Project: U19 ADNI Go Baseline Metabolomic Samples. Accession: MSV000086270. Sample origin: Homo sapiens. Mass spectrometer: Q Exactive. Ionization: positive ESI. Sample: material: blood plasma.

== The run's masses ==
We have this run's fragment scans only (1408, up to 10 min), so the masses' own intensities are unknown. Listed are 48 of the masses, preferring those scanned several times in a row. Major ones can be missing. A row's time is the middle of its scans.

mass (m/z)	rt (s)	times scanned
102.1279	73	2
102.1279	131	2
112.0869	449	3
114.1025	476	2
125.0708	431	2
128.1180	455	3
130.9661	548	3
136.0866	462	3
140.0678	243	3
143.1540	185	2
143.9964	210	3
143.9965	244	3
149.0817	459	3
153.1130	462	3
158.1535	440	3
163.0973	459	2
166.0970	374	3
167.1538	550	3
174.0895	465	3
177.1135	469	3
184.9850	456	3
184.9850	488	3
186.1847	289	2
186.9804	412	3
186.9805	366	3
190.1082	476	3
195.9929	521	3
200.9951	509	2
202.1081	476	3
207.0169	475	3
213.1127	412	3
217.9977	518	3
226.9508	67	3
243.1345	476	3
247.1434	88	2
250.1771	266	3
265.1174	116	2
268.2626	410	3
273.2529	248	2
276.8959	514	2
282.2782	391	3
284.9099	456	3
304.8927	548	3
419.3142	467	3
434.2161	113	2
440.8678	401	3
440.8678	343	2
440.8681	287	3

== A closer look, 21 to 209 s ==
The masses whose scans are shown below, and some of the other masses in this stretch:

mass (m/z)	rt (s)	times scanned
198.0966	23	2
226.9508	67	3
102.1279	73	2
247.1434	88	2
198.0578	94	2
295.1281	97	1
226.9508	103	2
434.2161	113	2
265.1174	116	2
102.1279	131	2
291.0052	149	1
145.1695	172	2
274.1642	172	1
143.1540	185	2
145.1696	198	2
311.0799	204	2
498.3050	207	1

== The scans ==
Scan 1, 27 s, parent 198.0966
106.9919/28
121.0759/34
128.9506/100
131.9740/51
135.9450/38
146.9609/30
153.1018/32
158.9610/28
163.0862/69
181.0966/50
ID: Best ion formula, uncertain: C6H16NO6+. A better scan would help confirm this. Some main peaks are unassigned, so the spectrum may be mixed.

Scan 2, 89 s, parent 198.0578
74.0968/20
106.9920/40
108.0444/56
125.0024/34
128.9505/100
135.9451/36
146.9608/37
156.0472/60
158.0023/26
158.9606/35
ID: Best ion formula, uncertain: C9H12NO2S+. Some main peaks are unassigned, so the spectrum may be mixed.

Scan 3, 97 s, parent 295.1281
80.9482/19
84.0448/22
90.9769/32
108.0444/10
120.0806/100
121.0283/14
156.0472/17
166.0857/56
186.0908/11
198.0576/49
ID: [M+H]+ of C14H18N2O5; a weak lead is Glutamylphenylalanine, NC(CCC(=O)NC(Cc1ccccc1)C(=O)O)C(=O)O or something close to it. Likely class: Carboxylic acids and derivatives.
Possible structures for C14H18N2O5 [M+H]+ (probability):
Glutamylphenylalanine, NC(CCC(=O)NC(Cc1ccccc1)C(=O)O)C(=O)O 0.47
not listed 0.53
Fragment ions:
186.0908: C12H12NO+
166.0857: C9H12NO2+
121.0283: C7H5O2+
120.0806: C8H10N+
108.0444: C6H6NO+
84.0448: C4H6NO+

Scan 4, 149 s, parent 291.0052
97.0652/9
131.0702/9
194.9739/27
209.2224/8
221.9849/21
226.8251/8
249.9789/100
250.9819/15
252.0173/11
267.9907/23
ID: Likely inorganic or metal-containing ion.

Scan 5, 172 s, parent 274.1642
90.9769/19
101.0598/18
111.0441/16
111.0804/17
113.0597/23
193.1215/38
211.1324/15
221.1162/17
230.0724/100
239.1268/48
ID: Best ion formula, uncertain: C13H24NO5+. Another ion of the same compound would help confirm this.
Fragment ions:
239.1268: C13H19O4+ (loss of H2O + NH3)
221.1162: C13H17O3+ (loss of 2 H2O + NH3)
211.1324: C12H19O3+ (loss of CH5NO2)
193.1215: C12H17O2+
113.0597: C6H9O2+
111.0804: C7H11O+
111.0441: C6H7O2+
101.0598: C5H9O2+

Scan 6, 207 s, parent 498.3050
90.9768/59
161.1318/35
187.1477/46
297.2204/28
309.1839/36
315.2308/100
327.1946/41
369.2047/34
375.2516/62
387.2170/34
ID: C26H44NO8+; most likely C26H40O8 as [M+NH4]+. No structure assigned.
Fragment ions:
387.2170: C23H31O5+
375.2516: C23H35O4+
369.2047: C23H29O4+
315.2308: C21H31O2+
187.1477: C14H19+
161.1318: C12H17+

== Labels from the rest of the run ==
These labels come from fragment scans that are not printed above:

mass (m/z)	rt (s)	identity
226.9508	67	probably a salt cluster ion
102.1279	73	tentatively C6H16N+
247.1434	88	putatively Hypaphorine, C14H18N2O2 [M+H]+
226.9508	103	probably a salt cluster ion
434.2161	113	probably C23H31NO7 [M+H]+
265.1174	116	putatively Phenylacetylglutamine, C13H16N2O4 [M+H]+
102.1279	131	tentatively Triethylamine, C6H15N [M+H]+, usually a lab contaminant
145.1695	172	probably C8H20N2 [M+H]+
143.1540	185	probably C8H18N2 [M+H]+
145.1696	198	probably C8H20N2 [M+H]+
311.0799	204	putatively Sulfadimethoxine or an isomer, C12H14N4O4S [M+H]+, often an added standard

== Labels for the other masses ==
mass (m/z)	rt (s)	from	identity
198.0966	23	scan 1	tentatively C6H16NO6+ (the spectrum may be mixed)
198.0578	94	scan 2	tentatively C9H12NO2S+ (the spectrum may be mixed)
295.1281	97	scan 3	tentatively Glutamylphenylalanine or an isomer, C14H18N2O5 [M+H]+
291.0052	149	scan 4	probably an inorganic or metal-containing ion
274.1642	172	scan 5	tentatively C13H24NO5+
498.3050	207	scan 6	probably C26H40O8 [M+NH4]+